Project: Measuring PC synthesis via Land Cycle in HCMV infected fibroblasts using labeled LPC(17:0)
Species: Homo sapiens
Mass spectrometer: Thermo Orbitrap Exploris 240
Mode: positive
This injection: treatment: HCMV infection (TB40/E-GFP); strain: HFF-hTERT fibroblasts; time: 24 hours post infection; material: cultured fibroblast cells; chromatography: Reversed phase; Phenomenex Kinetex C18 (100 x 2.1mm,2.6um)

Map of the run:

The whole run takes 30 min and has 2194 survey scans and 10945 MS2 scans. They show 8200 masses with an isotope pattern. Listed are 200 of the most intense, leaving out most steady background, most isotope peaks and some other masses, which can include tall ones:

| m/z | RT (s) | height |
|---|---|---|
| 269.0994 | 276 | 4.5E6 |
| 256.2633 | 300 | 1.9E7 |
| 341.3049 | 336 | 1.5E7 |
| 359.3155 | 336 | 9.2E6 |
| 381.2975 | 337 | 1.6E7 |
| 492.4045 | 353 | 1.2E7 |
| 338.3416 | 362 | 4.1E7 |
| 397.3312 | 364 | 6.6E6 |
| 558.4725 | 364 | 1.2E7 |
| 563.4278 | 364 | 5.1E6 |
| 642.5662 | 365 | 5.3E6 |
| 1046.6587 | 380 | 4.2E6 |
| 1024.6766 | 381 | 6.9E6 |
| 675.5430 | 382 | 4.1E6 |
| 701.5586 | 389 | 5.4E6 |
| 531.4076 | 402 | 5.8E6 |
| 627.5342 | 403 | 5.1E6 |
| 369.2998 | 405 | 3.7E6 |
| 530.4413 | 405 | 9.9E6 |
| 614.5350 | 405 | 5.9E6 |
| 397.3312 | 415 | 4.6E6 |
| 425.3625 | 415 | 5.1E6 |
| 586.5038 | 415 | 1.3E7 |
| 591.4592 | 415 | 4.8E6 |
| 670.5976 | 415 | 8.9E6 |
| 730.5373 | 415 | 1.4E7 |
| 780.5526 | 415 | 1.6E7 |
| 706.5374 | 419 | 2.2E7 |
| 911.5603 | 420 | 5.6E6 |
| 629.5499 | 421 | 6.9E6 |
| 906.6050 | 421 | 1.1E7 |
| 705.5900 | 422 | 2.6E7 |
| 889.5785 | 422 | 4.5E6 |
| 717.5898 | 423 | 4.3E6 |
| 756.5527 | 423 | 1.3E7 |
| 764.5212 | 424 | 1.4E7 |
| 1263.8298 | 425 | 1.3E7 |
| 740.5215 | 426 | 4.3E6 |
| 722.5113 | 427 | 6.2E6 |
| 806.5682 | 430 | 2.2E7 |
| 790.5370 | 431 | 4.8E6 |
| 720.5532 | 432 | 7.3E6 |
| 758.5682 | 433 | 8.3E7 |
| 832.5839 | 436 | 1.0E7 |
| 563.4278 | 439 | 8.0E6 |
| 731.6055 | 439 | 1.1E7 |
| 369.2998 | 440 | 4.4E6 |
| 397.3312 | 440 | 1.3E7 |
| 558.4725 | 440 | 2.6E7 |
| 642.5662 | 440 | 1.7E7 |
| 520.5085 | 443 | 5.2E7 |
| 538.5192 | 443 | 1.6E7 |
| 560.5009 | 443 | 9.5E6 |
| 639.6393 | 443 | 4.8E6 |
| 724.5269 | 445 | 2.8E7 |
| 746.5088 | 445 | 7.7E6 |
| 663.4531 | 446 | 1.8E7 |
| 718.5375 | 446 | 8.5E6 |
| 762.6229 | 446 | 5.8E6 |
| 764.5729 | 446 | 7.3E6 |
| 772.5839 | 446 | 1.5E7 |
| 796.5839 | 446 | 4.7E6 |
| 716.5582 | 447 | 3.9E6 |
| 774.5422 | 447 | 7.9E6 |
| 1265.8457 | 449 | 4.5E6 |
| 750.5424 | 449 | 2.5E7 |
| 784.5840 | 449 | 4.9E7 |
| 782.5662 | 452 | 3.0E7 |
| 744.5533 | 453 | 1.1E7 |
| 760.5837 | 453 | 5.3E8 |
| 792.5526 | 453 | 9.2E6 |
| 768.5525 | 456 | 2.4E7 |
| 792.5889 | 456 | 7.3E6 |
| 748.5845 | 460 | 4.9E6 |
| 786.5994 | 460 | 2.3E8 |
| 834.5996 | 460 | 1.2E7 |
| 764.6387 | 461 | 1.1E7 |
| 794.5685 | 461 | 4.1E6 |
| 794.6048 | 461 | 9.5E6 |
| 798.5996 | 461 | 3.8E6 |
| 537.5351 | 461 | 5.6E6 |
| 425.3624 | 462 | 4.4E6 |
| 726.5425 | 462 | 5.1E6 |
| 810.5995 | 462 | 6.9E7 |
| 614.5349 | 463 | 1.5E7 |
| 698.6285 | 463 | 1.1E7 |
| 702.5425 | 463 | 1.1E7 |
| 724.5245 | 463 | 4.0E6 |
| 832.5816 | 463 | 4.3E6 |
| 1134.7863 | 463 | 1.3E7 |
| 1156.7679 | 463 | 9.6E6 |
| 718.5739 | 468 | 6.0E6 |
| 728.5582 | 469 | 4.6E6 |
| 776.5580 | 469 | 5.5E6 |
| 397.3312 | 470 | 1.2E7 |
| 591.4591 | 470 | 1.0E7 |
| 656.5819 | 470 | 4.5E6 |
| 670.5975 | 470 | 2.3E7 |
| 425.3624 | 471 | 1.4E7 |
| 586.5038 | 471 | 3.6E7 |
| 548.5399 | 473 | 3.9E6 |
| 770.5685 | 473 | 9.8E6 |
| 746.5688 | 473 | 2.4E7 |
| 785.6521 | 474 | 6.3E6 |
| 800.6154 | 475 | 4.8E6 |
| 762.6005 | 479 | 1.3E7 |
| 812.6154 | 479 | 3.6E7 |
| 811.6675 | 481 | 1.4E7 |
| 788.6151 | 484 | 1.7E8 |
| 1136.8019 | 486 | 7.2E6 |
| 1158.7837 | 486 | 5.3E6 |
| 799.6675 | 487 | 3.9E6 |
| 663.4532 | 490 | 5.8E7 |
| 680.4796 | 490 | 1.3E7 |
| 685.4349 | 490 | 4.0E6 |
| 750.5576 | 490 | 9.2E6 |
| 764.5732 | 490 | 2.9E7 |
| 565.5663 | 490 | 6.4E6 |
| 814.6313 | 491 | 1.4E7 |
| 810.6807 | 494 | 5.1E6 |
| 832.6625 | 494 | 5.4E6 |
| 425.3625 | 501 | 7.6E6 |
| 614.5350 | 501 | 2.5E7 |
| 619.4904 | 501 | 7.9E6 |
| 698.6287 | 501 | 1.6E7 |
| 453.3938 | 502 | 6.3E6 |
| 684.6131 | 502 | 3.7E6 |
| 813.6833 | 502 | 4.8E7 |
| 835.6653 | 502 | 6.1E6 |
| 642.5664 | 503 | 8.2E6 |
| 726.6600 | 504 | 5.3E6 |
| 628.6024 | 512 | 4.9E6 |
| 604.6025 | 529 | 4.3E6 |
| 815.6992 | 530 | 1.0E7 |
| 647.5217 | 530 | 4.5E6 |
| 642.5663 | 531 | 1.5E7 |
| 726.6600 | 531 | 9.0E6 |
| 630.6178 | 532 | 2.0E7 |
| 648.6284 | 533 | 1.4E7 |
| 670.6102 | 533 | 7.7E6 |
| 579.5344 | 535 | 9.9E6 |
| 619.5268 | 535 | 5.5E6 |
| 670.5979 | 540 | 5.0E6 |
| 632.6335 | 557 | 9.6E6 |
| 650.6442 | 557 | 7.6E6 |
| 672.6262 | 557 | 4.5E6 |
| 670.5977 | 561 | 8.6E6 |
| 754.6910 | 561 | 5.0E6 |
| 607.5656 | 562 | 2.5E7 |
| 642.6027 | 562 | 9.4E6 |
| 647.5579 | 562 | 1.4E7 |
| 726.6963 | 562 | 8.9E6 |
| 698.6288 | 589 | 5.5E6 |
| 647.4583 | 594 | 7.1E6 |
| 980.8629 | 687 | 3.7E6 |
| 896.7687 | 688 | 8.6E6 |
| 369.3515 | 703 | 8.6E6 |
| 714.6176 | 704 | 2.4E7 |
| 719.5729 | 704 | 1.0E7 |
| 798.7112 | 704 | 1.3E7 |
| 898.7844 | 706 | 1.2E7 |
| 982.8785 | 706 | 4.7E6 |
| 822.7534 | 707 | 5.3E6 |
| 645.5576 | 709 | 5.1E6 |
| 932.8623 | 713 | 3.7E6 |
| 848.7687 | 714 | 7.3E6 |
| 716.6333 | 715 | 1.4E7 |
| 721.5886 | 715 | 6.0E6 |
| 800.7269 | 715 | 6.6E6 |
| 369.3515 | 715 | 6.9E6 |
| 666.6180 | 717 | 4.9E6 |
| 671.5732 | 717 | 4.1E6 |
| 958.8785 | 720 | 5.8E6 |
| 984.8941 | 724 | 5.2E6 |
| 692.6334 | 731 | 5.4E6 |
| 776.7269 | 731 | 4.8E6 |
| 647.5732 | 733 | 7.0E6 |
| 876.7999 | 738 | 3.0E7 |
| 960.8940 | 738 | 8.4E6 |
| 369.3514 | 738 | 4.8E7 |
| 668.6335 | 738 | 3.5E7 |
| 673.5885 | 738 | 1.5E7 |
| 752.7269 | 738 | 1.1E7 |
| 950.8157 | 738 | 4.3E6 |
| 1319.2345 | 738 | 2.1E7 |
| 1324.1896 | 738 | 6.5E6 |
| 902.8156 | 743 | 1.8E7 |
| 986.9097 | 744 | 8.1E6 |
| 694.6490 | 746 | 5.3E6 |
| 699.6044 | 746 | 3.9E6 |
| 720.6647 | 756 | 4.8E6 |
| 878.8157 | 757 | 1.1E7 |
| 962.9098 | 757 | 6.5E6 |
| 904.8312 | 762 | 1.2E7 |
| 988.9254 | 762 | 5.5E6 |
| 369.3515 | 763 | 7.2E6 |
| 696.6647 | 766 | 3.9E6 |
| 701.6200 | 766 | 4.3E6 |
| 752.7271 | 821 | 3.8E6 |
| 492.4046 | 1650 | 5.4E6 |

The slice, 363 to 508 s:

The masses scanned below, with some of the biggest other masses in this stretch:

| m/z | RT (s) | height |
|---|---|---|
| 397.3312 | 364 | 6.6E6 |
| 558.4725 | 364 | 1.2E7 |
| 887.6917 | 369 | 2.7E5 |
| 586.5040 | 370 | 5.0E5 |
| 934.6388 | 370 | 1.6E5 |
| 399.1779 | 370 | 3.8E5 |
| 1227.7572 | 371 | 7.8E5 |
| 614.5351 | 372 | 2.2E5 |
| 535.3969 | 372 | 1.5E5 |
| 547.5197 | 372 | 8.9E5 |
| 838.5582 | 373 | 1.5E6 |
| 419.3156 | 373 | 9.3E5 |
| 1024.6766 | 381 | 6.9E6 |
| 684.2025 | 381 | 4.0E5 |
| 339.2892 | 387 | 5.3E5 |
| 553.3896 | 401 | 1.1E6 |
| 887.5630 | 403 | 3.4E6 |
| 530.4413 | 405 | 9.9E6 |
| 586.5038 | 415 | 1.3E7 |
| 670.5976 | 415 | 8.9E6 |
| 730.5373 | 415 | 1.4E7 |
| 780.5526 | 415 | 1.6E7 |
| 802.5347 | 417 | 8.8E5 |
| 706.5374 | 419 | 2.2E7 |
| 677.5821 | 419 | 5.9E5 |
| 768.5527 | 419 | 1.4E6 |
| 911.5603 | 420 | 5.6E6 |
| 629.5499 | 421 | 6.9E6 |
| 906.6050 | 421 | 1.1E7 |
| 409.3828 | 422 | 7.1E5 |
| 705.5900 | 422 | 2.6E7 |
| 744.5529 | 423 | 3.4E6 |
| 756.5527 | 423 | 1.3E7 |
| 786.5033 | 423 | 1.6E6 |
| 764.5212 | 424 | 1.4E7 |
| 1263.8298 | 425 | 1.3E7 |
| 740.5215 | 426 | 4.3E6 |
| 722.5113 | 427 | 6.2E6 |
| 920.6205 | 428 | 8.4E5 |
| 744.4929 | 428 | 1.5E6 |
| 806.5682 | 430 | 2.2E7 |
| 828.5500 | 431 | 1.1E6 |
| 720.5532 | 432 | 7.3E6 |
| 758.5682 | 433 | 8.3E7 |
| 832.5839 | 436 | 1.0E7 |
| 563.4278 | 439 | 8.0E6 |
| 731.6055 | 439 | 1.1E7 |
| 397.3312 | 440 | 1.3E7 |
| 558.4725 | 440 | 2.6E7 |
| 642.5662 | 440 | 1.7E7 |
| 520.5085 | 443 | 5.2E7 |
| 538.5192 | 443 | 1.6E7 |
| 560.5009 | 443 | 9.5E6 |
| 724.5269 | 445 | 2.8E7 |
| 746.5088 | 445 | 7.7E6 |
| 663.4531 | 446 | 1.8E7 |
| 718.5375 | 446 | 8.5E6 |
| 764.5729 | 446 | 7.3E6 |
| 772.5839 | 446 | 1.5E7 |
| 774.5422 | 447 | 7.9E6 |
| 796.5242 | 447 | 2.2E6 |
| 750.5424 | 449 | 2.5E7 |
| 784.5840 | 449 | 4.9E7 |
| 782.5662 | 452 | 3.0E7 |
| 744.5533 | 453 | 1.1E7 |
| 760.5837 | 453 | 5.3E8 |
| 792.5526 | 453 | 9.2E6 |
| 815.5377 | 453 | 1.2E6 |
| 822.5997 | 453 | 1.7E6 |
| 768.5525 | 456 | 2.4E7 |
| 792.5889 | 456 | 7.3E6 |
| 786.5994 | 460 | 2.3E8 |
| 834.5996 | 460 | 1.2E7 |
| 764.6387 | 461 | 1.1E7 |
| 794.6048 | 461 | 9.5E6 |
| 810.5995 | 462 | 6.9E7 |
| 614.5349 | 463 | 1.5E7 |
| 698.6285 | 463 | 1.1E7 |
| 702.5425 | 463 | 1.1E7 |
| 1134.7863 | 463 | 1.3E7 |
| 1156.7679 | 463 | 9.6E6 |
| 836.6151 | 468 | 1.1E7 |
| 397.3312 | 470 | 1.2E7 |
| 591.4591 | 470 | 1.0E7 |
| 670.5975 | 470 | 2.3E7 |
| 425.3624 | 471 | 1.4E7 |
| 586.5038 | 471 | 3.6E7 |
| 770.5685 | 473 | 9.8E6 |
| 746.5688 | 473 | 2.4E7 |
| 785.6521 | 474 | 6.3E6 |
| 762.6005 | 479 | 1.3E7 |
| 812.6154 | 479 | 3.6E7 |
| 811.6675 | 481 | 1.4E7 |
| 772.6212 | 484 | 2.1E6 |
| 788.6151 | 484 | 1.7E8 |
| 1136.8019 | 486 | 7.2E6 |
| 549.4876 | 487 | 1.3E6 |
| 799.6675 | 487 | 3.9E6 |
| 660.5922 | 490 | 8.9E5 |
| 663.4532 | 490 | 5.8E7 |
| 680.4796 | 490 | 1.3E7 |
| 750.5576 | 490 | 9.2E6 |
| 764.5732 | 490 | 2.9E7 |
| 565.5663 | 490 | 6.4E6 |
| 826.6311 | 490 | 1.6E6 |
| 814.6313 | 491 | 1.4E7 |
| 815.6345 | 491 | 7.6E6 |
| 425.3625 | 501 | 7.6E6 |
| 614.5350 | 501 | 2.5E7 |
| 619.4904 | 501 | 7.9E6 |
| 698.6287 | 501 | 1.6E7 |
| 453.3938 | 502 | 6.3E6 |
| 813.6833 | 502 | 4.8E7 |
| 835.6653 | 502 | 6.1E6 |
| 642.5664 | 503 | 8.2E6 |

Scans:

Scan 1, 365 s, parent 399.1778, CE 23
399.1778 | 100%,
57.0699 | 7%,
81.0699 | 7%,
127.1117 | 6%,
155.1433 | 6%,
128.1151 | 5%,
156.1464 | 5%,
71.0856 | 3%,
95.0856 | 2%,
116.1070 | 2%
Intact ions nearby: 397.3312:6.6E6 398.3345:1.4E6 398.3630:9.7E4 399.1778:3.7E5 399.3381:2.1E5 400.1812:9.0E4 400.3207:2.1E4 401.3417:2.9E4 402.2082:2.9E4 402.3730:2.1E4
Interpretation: No annotation.

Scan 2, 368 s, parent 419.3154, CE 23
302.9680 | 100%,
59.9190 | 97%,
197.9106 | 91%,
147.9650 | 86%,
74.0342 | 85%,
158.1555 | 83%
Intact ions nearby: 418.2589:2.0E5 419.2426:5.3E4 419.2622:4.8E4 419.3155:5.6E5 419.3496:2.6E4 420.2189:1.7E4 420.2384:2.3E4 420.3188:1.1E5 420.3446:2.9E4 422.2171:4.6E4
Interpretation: The ion is C26H43O4+. A better scan would help confirm this. Some main peaks are unassigned, so the spectrum may be mixed.

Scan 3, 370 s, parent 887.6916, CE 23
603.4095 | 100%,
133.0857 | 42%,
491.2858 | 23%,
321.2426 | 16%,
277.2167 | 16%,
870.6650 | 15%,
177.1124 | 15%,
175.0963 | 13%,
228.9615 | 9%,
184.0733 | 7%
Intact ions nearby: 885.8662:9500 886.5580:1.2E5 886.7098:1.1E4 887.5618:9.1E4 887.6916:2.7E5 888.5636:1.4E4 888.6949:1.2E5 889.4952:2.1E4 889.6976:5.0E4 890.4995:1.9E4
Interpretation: Precursor loses NH3 to 870.6650.

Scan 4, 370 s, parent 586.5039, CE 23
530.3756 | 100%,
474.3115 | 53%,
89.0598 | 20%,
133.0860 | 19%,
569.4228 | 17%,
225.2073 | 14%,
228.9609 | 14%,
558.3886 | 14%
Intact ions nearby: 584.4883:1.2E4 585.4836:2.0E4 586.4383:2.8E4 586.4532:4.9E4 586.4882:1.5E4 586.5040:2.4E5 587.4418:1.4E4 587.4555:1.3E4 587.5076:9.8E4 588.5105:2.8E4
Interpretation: The ion is C34H68NO6+. A better scan would help confirm this. Some main peaks are unassigned, so the spectrum may be mixed.

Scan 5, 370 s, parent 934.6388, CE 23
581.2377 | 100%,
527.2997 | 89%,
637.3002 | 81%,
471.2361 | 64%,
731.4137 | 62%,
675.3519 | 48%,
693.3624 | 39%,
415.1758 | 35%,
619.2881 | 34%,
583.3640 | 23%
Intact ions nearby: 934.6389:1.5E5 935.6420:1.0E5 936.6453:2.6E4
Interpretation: Tentatively CC(C)(C)c1cc(CCC(=O)OCC(CO)(COC(=O)CCc2cc(C(C)(C)C)c(O)c(C(C)(C)C)c2)COC(=O)CCc2cc(C(C)(C)C)c(O)c(C(C)(C)C)c2)cc(C(C)(C)C)c1O (C56H84O10, [M+NH4]+). A better scan would help confirm this. (p = 0.64).
Peak assignments:
  693.3624 C40H53O10+
  637.3002 C36H45O10+
  583.3640 C35H51O7+
  581.2377 C32H37O10+
  527.2997 C31H43O7+
  471.2361 C27H35O7+
  415.1758 C23H27O7+
Structure candidates for C56H84O10 [M+NH4]+, most likely first:
  CC(C)(C)c1cc(CCC(=O)OCC(CO)(COC(=O)CCc2cc(C(C)(C)C)c(O)c(C(C)(C)C)c2)COC(=O)CCc2cc(C(C)(C)C)c(O)c(C(C)(C)C)c2)cc(C(C)(C)C)c1O 64%
  not listed 36%

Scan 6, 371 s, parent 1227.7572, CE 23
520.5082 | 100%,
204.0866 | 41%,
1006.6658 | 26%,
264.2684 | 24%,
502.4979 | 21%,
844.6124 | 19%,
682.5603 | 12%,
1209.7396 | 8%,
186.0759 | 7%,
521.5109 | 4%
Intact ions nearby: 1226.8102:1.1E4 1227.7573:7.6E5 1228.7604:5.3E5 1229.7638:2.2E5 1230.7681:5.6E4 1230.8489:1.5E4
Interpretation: The ion is C60H111N2O23+. (p = 0.98). Class: Sphingolipids.
Peak assignments:
  1006.6658 C52H96NO17+
  844.6124 C46H86NO12+
  502.4979 C34H64NO+
  264.2684 C18H34N+
  204.0866 C8H14NO5+
  186.0759 C8H12NO4+

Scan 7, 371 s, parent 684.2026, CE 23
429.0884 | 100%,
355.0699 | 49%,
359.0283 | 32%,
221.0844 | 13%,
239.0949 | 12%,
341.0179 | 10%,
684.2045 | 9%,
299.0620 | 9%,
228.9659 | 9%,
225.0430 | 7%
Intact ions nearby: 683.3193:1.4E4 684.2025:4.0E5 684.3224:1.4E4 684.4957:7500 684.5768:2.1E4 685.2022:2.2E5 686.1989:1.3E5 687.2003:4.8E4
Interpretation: Reads as siloxane background ion. (p = 0.95)

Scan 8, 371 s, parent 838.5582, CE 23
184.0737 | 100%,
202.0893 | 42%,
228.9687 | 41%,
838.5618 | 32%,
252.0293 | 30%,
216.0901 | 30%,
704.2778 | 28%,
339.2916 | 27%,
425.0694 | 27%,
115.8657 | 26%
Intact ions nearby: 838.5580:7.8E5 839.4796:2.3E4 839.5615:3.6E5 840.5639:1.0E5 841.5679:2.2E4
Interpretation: Tentatively the lipid PS 40:5 (C46H80NO10P, [M+H]+). (p = 0.65).
Peak assignments:
  838.5618 precursor
  339.2916 C24H37N+•
  184.0737 C5H15NO4P+

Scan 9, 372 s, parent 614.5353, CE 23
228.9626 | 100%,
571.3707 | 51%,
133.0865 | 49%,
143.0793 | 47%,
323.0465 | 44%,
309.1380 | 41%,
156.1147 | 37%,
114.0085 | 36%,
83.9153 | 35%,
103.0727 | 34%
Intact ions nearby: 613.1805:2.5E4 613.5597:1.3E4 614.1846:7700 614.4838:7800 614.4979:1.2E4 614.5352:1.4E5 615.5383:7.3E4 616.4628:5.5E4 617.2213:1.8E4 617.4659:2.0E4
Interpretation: The ion is C36H72NO6+. A better scan would help confirm this. Some main peaks are unassigned, so the spectrum may be mixed.

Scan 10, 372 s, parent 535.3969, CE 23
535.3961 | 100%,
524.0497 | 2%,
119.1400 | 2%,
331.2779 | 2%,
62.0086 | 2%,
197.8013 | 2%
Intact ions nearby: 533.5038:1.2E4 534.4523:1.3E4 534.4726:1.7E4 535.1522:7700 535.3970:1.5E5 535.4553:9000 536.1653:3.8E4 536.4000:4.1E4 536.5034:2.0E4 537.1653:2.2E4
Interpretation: Ion formula probably C30H56NaO6+. Another ion of the same compound would help confirm this.

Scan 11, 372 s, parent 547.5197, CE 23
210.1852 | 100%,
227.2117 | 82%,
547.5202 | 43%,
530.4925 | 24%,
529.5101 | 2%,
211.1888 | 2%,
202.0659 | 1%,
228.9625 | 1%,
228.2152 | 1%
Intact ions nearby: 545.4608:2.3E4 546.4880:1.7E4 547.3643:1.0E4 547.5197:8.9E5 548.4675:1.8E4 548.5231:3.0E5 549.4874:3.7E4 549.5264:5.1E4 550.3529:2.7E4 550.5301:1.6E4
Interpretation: The ion is best explained as C35H67N2O2+.
Peak assignments:
  547.5202 precursor
  530.4925 C35H64NO2+ (loss of NH3)
  227.2117 C13H27N2O+
  210.1852 C13H24NO+

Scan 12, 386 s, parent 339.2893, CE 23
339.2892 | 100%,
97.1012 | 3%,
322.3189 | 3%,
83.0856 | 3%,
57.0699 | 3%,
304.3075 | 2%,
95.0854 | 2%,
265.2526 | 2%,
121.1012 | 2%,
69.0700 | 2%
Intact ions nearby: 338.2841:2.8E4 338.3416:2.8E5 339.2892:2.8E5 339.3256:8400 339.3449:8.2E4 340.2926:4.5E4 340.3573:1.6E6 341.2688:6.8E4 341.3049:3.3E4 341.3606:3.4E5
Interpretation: Likely formula C21H40O4 ([M+H-H2O]+, ion C21H39O3+). (p = 0.92). Class: Glycerolipids.
Peak assignments:
  339.2892 precursor
  265.2526 C18H33O+ (loss of C3H6O2)
  121.1012 C9H13+
  97.1012 C7H13+
  95.0854 C7H11+
  83.0856 C6H11+
  69.0700 C5H9+
  57.0699 C4H9+

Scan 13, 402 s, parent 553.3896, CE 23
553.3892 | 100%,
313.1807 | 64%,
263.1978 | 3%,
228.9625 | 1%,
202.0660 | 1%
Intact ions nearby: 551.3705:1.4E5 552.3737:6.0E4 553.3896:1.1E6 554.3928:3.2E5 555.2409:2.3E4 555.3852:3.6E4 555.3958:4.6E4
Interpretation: Likely formula C30H58O5S ([M+Na]+, ion C30H58NaO5S+). (p = 0.93). Class: Carboxylic acids and derivatives. Another ion of the same compound would help confirm this.
Peak assignments:
  553.3892 precursor
  313.1807 C15H30NaO3S+
  263.1978 C15H28NaO2+

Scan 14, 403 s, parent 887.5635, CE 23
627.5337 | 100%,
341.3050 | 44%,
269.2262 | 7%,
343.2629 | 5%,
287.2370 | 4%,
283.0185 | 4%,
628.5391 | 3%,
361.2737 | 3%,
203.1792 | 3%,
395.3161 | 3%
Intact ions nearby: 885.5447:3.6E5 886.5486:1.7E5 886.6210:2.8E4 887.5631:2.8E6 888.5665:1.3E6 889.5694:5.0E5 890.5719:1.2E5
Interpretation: Likely formula C47H83O13P ([M+H]+, ion C47H84O13P+). (p = 0.95). Class: Glycerophospholipids.
Peak assignments:
  627.5337 C41H71O4+
  343.2629 C23H35O2+
  341.3050 C21H41O3+
  269.2262 C20H29+

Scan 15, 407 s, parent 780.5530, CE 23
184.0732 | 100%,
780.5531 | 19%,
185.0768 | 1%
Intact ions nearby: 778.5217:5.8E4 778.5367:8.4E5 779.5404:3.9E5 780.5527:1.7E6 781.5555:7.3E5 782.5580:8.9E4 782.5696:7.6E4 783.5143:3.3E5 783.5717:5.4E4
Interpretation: Likely formula C44H78NO8P ([M+H]+, ion C44H79NO8P+). (p = 0.96). Class: Glycerophospholipids.
Peak assignments:
  780.5531 precursor
  184.0732 C5H15NO4P+

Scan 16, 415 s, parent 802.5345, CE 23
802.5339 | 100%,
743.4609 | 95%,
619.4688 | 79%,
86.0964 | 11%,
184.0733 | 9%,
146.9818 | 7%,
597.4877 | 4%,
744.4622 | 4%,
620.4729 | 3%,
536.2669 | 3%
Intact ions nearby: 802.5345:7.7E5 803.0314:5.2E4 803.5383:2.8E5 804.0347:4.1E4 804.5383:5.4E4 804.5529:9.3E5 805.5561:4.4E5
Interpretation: Comes out with scan 15, and together they fit one molecule, C44H78NO8P, as [M+H]+ there and [M+Na]+ here. Probably PC 36:5, C44H78NO8P, as [M+Na]+. (p = 0.85).
Peak assignments:
  802.5339 precursor
  743.4609 C41H69NaO8P+ (loss of C3H9N)
  597.4877 C39H65O4+
  146.9818 C2H5NaO4P+
  86.0964 C5H12N+

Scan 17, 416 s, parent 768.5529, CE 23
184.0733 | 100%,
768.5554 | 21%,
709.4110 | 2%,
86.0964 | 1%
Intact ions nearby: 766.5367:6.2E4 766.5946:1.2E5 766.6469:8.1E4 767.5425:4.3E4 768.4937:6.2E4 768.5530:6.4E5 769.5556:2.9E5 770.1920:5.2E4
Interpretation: Likely formula C43H78NO8P ([M+H]+, ion C43H79NO8P+). (p = 0.90). Class: Glycerophospholipids.
Peak assignments:
  768.5554 precursor
  184.0733 C5H15NO4P+

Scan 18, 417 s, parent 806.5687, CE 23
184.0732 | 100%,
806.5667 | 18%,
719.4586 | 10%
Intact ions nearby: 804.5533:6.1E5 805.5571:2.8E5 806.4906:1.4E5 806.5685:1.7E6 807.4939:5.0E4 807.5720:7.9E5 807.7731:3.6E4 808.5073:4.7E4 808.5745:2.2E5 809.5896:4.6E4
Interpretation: [M+H]+ of PC 38:6, C46H80NO8P. (p = 0.97).
Peak assignments:
  806.5667 precursor
  184.0732 C5H15NO4P+

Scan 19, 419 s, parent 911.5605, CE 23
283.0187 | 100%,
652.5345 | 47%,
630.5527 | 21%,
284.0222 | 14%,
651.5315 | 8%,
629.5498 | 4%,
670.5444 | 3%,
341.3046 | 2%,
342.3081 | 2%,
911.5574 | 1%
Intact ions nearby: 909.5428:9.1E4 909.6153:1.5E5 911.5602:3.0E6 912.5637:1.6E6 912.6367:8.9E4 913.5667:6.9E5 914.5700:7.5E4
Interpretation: Likely formula C47H85O13P ([M+Na]+, ion C47H85NaO13P+). (p = 0.96). Class: Glycerophospholipids.
Peak assignments:
  911.5574 precursor
  629.5498 C41H73O4+
  283.0187 C6H13NaO9P+

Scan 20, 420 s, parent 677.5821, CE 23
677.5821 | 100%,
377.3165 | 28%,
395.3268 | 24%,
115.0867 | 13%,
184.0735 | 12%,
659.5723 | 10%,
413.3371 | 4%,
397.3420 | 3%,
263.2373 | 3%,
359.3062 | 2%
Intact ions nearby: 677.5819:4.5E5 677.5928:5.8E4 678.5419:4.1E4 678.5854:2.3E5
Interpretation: Ion C41H77N2O5+; neutral C41H76N2O5, RDBE 5; structure open.
Peak assignments:
  677.5821 precursor
  659.5723 C41H75N2O4+ (loss of H2O)
  413.3371 C23H45N2O4+
  397.3420 C23H45N2O3+
  395.3268 C23H43N2O3+
  377.3165 C23H41N2O2+
  359.3062 C23H39N2O+
  263.2373 C18H31O+
  115.0867 C5H11N2O+

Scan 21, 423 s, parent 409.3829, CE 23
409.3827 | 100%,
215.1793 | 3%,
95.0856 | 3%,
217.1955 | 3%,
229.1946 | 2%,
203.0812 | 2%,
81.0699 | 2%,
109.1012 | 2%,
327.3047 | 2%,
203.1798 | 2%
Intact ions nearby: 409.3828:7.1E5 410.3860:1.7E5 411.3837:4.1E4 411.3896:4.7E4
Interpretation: Ion formula probably C30H49+. (p = 0.85).
Peak assignments:
  409.3827 precursor
  327.3047 C24H39+ (loss of C6H10)
  229.1946 C17H25+
  217.1955 C16H25+
  215.1793 C16H23+
  203.1798 C15H23+
  109.1012 C8H13+
  95.0856 C7H11+
  81.0699 C6H9+

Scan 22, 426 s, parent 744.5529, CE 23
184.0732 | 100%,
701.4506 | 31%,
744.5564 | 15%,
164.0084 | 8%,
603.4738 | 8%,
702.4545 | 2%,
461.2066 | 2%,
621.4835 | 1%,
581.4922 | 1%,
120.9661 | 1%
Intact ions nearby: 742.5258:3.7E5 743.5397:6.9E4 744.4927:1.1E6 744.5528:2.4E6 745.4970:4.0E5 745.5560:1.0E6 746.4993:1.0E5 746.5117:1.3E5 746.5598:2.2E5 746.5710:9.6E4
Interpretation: The ion is C41H79NO8P+. (p = 1.00). Class: Glycerophospholipids.
Peak assignments:
  744.5564 precursor
  603.4738 C34H68O6P+
  184.0732 C5H15NO4P+

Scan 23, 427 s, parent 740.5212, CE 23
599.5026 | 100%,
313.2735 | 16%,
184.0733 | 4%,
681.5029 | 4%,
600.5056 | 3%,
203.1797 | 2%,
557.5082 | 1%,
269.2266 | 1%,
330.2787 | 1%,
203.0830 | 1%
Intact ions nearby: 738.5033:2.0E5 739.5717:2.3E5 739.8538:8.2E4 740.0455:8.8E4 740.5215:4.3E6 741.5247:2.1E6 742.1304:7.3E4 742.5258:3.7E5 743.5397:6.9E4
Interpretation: PE 36:4, C41H74NO8P, [M+H]+; phosphatidylethanolamine by its class-specific fragments. Only the total of carbons and double bonds is known.
Peak assignments:
  599.5026 C39H67O4+
  313.2735 C19H37O3+

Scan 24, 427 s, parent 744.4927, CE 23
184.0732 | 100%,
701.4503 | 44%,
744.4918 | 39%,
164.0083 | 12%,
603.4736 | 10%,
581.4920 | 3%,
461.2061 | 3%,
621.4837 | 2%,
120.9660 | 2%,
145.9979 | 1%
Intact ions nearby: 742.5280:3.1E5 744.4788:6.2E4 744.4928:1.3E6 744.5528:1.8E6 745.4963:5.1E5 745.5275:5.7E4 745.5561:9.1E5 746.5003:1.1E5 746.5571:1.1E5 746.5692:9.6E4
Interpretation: The ion is C41H72NNaO7P+. (p = 0.96). Class: Glycerophospholipids.
Peak assignments:
  744.4918 precursor
  701.4503 C39H67NaO7P+ (loss of C2H5N)
  603.4736 C39H64NaO3+
  164.0083 C2H8NNaO4P+

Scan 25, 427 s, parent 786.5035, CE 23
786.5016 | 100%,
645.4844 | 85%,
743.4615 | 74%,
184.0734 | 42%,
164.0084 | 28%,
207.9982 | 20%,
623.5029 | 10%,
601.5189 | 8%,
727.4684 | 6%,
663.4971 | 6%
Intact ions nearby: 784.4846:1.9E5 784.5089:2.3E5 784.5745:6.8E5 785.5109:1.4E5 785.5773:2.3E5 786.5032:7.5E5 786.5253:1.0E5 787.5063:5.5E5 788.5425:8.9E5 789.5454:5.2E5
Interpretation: The ion is C43H74NNaO8P+. (p = 0.91). Class: Glycerophospholipids. Another ion of the same compound would help confirm this.
Peak assignments:
  786.5016 precursor
  743.4615 C41H69NaO8P+ (loss of C2H5N)
  645.4844 C41H66NaO4+
  623.5029 C41H67O4+
  601.5189 C39H69O4+
  207.9982 C3H8NNaO6P+
  164.0084 C2H8NNaO4P+

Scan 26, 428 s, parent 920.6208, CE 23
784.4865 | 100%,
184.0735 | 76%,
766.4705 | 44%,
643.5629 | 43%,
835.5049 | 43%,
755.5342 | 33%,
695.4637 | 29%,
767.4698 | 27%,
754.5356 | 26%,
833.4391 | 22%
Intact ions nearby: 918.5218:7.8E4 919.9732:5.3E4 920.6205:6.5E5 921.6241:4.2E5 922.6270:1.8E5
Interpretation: Formula only (level 4): ion C48H91NO13P+; adduct uncertain.
Peak assignments:
  767.4698 C38H72O13P+
  755.5342 C45H73NO8+•
  184.0735 C5H15NO4P+

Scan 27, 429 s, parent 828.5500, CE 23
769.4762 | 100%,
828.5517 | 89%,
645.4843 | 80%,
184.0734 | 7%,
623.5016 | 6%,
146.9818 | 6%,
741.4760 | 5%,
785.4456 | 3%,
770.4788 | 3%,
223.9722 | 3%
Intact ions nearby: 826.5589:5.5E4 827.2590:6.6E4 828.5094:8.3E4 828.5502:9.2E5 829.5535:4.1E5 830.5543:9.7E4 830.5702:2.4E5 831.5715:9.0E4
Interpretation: This mass peaks at the same time as that of scan 18, and the two masses fit one molecule, C46H80NO8P, as [M+H]+ there and [M+Na]+ here. So this ion is probably C46H80NNaO8P+.
Peak assignments:
  828.5517 precursor
  769.4762 C43H71NaO8P+ (loss of C3H9N)
  146.9818 C2H5NaO4P+

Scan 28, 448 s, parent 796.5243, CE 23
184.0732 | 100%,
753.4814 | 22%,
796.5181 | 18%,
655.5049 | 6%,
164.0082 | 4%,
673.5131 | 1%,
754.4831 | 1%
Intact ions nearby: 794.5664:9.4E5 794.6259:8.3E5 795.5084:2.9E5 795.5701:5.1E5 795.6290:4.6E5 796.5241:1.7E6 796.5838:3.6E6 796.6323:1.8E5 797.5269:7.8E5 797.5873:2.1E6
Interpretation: The ion is C45H76NNaO7P+. (p = 0.97). Class: Glycerophospholipids. Another ion of the same compound would help confirm this.
Peak assignments:
  796.5181 precursor
  753.4814 C43H71NaO7P+ (loss of C2H5N)
  655.5049 C43H68NaO3+
  164.0082 C2H8NNaO4P+

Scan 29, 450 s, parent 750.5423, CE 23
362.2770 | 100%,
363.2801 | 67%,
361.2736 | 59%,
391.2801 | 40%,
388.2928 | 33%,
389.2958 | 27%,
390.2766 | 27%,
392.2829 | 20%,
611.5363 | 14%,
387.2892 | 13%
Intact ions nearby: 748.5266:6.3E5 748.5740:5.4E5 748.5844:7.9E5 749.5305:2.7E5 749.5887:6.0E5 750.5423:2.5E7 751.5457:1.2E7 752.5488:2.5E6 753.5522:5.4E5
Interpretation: The ion is C43H77NO7P+. (p = 1.00). Class: Glycerophospholipids.
Peak assignments:
  390.2766 C20H41NO4P+
  387.2892 C25H39O3+
  361.2736 C23H37O3+

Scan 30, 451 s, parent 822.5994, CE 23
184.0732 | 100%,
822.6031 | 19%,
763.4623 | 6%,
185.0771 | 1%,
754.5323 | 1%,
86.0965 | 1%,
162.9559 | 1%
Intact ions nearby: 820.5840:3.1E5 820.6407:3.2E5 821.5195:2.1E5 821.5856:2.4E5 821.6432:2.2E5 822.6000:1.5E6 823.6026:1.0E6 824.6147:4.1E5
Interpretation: The ion is C47H85NO8P+. (p = 0.92). Class: Glycerophospholipids.
Peak assignments:
  822.6031 precursor
  184.0732 C5H15NO4P+

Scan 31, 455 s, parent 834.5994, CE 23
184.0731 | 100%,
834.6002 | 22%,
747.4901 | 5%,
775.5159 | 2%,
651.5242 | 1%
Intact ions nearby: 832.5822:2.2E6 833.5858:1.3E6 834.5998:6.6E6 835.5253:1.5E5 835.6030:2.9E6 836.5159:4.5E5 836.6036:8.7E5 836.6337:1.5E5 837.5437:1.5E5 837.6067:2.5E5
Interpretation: Likely formula C48H84NO8P ([M+H]+, ion C48H85NO8P+). (p = 0.92). Class: Glycerophospholipids.
Peak assignments:
  834.6002 precursor
  184.0731 C5H15NO4P+

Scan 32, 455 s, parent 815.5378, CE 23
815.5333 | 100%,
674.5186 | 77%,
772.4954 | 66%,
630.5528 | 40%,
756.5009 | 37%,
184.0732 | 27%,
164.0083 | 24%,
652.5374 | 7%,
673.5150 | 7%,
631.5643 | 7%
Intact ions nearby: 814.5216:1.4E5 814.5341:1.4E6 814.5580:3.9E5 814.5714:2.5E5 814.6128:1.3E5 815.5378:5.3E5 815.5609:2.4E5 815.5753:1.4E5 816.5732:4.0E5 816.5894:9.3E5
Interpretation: Ion formula probably C45H78NNaO8P+. The selected precursor is its M+1 isotope peak.

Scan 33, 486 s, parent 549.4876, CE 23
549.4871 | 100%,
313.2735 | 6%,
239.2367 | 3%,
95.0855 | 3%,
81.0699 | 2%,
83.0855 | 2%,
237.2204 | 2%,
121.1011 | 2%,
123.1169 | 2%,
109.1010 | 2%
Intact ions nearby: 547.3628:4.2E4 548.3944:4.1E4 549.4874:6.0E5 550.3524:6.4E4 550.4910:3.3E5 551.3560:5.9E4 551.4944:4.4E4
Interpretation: Likely formula C35H66O5 ([M+H-H2O]+, ion C35H65O4+). (p = 0.79). Class: Glycerolipids.
Peak assignments:
  549.4871 precursor
  313.2735 C19H37O3+
  239.2367 C16H31O+
  237.2204 C16H29O+
  123.1169 C9H15+
  121.1011 C9H13+
  109.1010 C8H13+
  95.0855 C7H11+
  83.0855 C6H11+
  81.0699 C6H9+

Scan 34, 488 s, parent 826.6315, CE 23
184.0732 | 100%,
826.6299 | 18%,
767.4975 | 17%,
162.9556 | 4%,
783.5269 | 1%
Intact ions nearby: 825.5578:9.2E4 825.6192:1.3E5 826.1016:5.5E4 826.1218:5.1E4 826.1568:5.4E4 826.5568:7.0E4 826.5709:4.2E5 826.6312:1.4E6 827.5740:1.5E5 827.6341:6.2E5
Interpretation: Likely formula C47H88NO8P ([M+H]+, ion C47H89NO8P+). (p = 0.91). Class: Glycerophospholipids.
Peak assignments:
  826.6299 precursor
  184.0732 C5H15NO4P+

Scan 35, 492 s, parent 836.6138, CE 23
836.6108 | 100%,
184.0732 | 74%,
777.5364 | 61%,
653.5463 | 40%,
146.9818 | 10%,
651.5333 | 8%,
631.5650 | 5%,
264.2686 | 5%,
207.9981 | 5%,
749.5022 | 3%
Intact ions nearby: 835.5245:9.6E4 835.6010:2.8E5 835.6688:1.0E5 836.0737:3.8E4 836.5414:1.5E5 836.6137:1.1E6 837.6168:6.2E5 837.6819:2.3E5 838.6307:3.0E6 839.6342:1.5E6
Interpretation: The ion is C46H88NNaO8P+. (p = 0.97). Class: Glycerophospholipids. Another ion of the same compound would help confirm this.
Peak assignments:
  836.6108 precursor
  264.2686 C18H34N+
  207.9981 C3H8NNaO6P+
  146.9818 C2H5NaO4P+

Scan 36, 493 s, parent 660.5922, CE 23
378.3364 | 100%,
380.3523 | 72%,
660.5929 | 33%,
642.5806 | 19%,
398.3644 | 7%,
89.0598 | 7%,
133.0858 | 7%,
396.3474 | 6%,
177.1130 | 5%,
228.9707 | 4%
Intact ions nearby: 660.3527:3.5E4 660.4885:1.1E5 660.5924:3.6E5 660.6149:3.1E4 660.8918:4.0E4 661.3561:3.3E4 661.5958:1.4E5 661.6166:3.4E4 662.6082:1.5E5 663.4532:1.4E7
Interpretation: Likely formula C42H77NO4 ([M+H]+, ion C42H78NO4+). (p = 0.92). Class: Fatty Acyls.
Peak assignments:
  660.5929 precursor
  642.5806 C42H76NO3+ (loss of H2O)
  396.3474 C24H46NO3+
  380.3523 C24H46NO2+
  378.3364 C24H44NO2+
Structure candidates for C42H77NO4 [M+H]+, most likely first:
  CCCCCC=CCC=CCCCCCCCC(=O)OCC(CCN(C)C)OC(=O)CCCCCCCC=CCCCCCCCC (in silico) 17%
  not listed 83%

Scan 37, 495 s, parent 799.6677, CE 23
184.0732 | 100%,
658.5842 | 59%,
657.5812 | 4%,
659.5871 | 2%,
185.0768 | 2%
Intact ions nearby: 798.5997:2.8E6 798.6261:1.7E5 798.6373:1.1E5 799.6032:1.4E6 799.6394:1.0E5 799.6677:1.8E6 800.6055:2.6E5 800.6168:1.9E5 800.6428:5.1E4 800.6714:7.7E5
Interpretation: Fragments are those of a sphingomyelin. Mass fits SM 41:2;O2, C46H91N2O6P, as [M+H]+. Sum composition; the individual chains are not resolved.
Peak assignments:
  184.0732 C5H15NO4P+

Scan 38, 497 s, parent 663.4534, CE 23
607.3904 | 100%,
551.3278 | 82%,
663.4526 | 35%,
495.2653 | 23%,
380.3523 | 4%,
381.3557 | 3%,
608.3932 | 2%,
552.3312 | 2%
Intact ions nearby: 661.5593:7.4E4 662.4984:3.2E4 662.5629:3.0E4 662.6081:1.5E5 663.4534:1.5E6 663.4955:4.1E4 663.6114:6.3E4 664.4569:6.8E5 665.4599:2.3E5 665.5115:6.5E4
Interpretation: [M+H]+ of C42H63O4P, probably Tris(2,4-di-tert-butylphenyl)phosphate, CC(C)(C)c1ccc(OP(=O)(Oc2ccc(C(C)(C)C)cc2C(C)(C)C)Oc2ccc(C(C)(C)C)cc2C(C)(C)C)c(C(C)(C)C)c1. (p = 0.78). Class: Organic phosphoric acids and derivatives.
Peak assignments:
  663.4526 precursor
  607.3904 C38H56O4P+ (loss of C4H8)
  551.3278 C34H48O4P+
  495.2653 C30H40O4P+
Structure candidates for C42H63O4P [M+H]+, most likely first:
  Tris(2,4-di-tert-butylphenyl)phosphate, CC(C)(C)c1ccc(OP(=O)(Oc2ccc(C(C)(C)C)cc2C(C)(C)C)Oc2ccc(C(C)(C)C)cc2C(C)(C)C)c(C(C)(C)C)c1 78%
  not listed 22%

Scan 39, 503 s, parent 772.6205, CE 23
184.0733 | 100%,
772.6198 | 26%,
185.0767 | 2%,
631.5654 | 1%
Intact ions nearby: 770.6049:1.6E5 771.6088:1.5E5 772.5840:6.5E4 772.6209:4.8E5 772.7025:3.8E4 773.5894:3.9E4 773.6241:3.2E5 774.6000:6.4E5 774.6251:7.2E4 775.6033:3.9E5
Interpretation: Likely formula C44H86NO7P ([M+H]+, ion C44H87NO7P+). (p = 0.86). Class: Glycerophospholipids.
Peak assignments:
  772.6198 precursor
  184.0733 C5H15NO4P+

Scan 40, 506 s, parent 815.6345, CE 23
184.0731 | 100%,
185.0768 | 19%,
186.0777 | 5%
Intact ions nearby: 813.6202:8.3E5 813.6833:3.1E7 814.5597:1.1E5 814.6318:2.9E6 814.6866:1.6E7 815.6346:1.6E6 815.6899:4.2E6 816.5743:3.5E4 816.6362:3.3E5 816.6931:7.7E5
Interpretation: Probably PC 38:2, C46H88NO8P, as [M+H]+. The selected precursor is its M+1 isotope peak. (p = 0.88) The spectrum may be mixed.

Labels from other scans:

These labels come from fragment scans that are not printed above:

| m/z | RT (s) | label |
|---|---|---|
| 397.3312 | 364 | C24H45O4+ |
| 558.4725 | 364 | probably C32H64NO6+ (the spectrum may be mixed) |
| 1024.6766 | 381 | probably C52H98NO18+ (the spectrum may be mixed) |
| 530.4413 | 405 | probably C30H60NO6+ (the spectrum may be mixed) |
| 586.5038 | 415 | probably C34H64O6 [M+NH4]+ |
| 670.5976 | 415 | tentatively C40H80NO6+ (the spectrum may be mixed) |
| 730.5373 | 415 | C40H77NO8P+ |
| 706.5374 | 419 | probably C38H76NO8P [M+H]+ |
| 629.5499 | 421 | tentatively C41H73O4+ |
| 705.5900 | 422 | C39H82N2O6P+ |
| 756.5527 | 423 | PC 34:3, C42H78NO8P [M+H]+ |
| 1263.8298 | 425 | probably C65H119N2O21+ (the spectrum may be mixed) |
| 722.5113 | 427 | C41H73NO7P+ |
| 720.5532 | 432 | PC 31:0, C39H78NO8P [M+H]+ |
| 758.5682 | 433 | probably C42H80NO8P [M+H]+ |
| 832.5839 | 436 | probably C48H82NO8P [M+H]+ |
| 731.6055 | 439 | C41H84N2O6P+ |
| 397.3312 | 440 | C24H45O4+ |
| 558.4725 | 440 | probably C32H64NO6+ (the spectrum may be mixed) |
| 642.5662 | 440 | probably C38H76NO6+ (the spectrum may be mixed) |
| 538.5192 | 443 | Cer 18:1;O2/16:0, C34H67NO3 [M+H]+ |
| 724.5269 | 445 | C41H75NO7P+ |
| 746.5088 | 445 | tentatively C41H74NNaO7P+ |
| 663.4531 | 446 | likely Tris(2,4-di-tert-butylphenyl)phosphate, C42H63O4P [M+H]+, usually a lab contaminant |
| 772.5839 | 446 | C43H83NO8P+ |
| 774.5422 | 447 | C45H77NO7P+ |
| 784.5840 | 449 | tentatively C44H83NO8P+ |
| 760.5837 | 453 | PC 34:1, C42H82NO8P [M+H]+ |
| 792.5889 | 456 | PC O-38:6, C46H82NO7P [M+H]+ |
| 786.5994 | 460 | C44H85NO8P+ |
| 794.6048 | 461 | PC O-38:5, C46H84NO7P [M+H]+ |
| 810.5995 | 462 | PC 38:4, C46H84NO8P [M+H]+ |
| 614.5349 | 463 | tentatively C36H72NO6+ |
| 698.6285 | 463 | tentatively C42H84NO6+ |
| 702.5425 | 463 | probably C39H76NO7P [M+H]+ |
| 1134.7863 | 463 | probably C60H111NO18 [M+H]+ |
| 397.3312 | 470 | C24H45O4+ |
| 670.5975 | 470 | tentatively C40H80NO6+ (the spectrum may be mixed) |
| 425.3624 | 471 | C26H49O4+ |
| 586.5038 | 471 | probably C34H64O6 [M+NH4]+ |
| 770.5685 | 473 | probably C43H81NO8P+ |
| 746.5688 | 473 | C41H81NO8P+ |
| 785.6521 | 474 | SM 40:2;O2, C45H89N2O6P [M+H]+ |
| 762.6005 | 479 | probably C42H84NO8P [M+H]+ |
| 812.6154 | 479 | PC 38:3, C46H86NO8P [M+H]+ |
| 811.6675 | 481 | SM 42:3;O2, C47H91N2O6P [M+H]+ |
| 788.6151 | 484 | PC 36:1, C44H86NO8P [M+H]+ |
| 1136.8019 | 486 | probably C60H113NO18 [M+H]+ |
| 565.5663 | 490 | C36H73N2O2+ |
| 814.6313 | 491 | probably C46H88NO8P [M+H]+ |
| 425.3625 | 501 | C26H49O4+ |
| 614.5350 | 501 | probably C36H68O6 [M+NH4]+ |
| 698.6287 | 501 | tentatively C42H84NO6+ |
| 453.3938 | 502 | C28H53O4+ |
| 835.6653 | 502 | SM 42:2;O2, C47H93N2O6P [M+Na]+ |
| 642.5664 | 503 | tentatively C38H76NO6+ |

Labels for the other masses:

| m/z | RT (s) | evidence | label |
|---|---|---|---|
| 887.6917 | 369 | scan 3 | not assigned |
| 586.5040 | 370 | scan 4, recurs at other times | probably C34H68NO6+ (the spectrum may be mixed) (perhaps background, or a peak's tail) |
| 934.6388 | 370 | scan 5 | tentatively CC(C)(C)c1cc(CCC(=O)OCC(CO)(COC(=O)CCc2cc(C(C)(C)C)c(O)c(C(C)(C)C)c2)COC(=O)CCc2cc(C(C)(C)C)c(O)c(C(C)(C)C)c2)cc(C(C)(C)C)c1O, C56H84O10 [M+NH4]+, usually a lab contaminant |
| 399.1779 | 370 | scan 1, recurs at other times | not assigned (perhaps background, or a peak's tail) |
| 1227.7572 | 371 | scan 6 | C60H111N2O23+ |
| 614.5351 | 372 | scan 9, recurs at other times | probably C36H72NO6+ (the spectrum may be mixed) (perhaps background, or a peak's tail) |
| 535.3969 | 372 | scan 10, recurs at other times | tentatively C30H56NaO6+ (perhaps background, or a peak's tail) |
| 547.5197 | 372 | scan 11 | C35H67N2O2+ |
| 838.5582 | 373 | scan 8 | tentatively PS 40:5, C46H80NO10P [M+H]+ |
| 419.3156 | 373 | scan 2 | probably C26H43O4+ (the spectrum may be mixed) |
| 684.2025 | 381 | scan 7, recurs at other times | probably a siloxane background ion (perhaps background, or a peak's tail) |
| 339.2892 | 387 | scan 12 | probably C21H40O4 [M+H-H2O]+ |
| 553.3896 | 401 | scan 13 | probably C30H58O5S [M+Na]+ |
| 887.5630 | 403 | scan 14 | probably C47H83O13P [M+H]+ |
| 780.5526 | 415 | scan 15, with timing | probably [M+H]+ of the molecule that gives 802.5347 (likely PC 36:5) |
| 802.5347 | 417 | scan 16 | likely PC 36:5, C44H78NO8P [M+Na]+ |
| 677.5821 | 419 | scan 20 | C41H77N2O5+ |
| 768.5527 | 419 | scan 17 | probably C43H78NO8P [M+H]+ |
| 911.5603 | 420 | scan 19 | probably C47H85O13P [M+Na]+ |
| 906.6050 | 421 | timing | probably [M+NH4]+ of the molecule that gives 911.5603 (C47H85O13P) |
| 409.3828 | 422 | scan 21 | tentatively C30H49+ |
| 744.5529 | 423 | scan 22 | C41H79NO8P+ |
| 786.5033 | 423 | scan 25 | probably C43H74NNaO8P+ |
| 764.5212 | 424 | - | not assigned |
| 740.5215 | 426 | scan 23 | PE 36:4, C41H74NO8P [M+H]+ |
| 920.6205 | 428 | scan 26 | C48H91NO13P+ |
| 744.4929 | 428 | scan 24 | C41H72NNaO7P+ |
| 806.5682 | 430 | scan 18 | PC 38:6, C46H80NO8P [M+H]+ |
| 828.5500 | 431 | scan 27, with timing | probably [M+Na]+ of the molecule that gives 806.5682 (PC 38:6) |
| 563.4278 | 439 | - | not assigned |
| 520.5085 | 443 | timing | probably [M+H-H2O]+ of the molecule that gives 538.5192 (Cer 18:1;O2/16:0) |
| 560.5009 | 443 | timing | probably [M+Na]+ of the molecule that gives 538.5192 (Cer 18:1;O2/16:0) |
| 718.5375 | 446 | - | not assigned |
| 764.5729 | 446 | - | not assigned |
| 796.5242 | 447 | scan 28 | probably C45H76NNaO7P+ |
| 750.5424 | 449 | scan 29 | C43H77NO7P+ |
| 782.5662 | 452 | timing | probably [M+Na]+ of the molecule that gives 760.5837 (PC 34:1) |
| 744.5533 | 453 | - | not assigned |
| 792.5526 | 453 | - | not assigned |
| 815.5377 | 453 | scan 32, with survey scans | probably an isotope peak of 814.5342 |
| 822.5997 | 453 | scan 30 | C47H85NO8P+ |
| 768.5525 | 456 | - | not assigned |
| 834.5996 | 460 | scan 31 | probably C48H84NO8P [M+H]+ |
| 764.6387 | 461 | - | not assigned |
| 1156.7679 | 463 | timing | probably [M+Na]+ of the molecule that gives 1134.7863 (C60H111NO18) |
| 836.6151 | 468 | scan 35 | probably C46H88NNaO8P+ |
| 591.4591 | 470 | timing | probably [M+Na]+ of the molecule that gives 586.5038 (C34H64O6) |
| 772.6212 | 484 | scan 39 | probably C44H86NO7P [M+H]+ |
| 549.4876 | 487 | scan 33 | probably C35H66O5 [M+H-H2O]+ |
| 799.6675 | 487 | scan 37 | SM 41:2;O2, C46H91N2O6P [M+H]+ |
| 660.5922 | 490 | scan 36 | probably C42H77NO4 [M+H]+ |
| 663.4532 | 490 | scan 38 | likely Tris(2,4-di-tert-butylphenyl)phosphate, C42H63O4P [M+H]+, usually a lab contaminant |
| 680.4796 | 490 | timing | probably [M+NH4]+ of the molecule that gives 663.4532 (likely Tris(2,4-di-tert-butylphenyl)phosphate), usually a lab contaminant |
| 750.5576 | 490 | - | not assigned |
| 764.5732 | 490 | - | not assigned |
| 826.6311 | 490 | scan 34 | probably C47H88NO8P [M+H]+ |
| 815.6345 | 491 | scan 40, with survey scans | probably an isotope peak of 814.6313 |
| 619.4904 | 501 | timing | probably [M+Na]+ of the molecule that gives 614.5350 (C36H68O6) |
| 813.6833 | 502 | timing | probably [M+H]+ of the molecule that gives 835.6653 (SM 42:2;O2) |

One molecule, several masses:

- At 417 s, 2 masses probably come from one molecule, likely PC 36:5 (C44H78NO8P): 802.5347 [M+Na]+ and 780.5526 [M+H]+.
- At 420 s, 2 masses probably come from one molecule, C47H85O13P: 911.5603 [M+Na]+ and 906.6050 [M+NH4]+.
- At 430 s, 2 masses probably come from one molecule, PC 38:6 (C46H80NO8P): 806.5682 [M+H]+ and 828.5500 [M+Na]+.
- At 443 s, 3 masses probably come from one molecule, Cer 18:1;O2/16:0 (C34H67NO3): 538.5192 [M+H]+, 560.5009 [M+Na]+ and 520.5085 [M+H-H2O]+.
- At 453 s, 2 masses probably come from one molecule, PC 34:1 (C42H82NO8P): 760.5837 [M+H]+ and 782.5662 [M+Na]+.
- At 463 s, 2 masses probably come from one molecule, C60H111NO18: 1134.7863 [M+H]+ and 1156.7679 [M+Na]+.
- At 471 s, 2 masses probably come from one molecule, C34H64O6: 586.5038 [M+NH4]+ and 591.4591 [M+Na]+.
- At 490 s, 2 masses probably come from one molecule, likely Tris(2,4-di-tert-butylphenyl)phosphate (C42H63O4P), usually a lab contaminant: 663.4532 [M+H]+ and 680.4796 [M+NH4]+.
- At 501 s, 2 masses probably come from one molecule, C36H68O6: 614.5350 [M+NH4]+ and 619.4904 [M+Na]+.
- At 502 s, 2 masses probably come from one molecule, SM 42:2;O2 (C47H93N2O6P): 835.6653 [M+Na]+ and 813.6833 [M+H]+.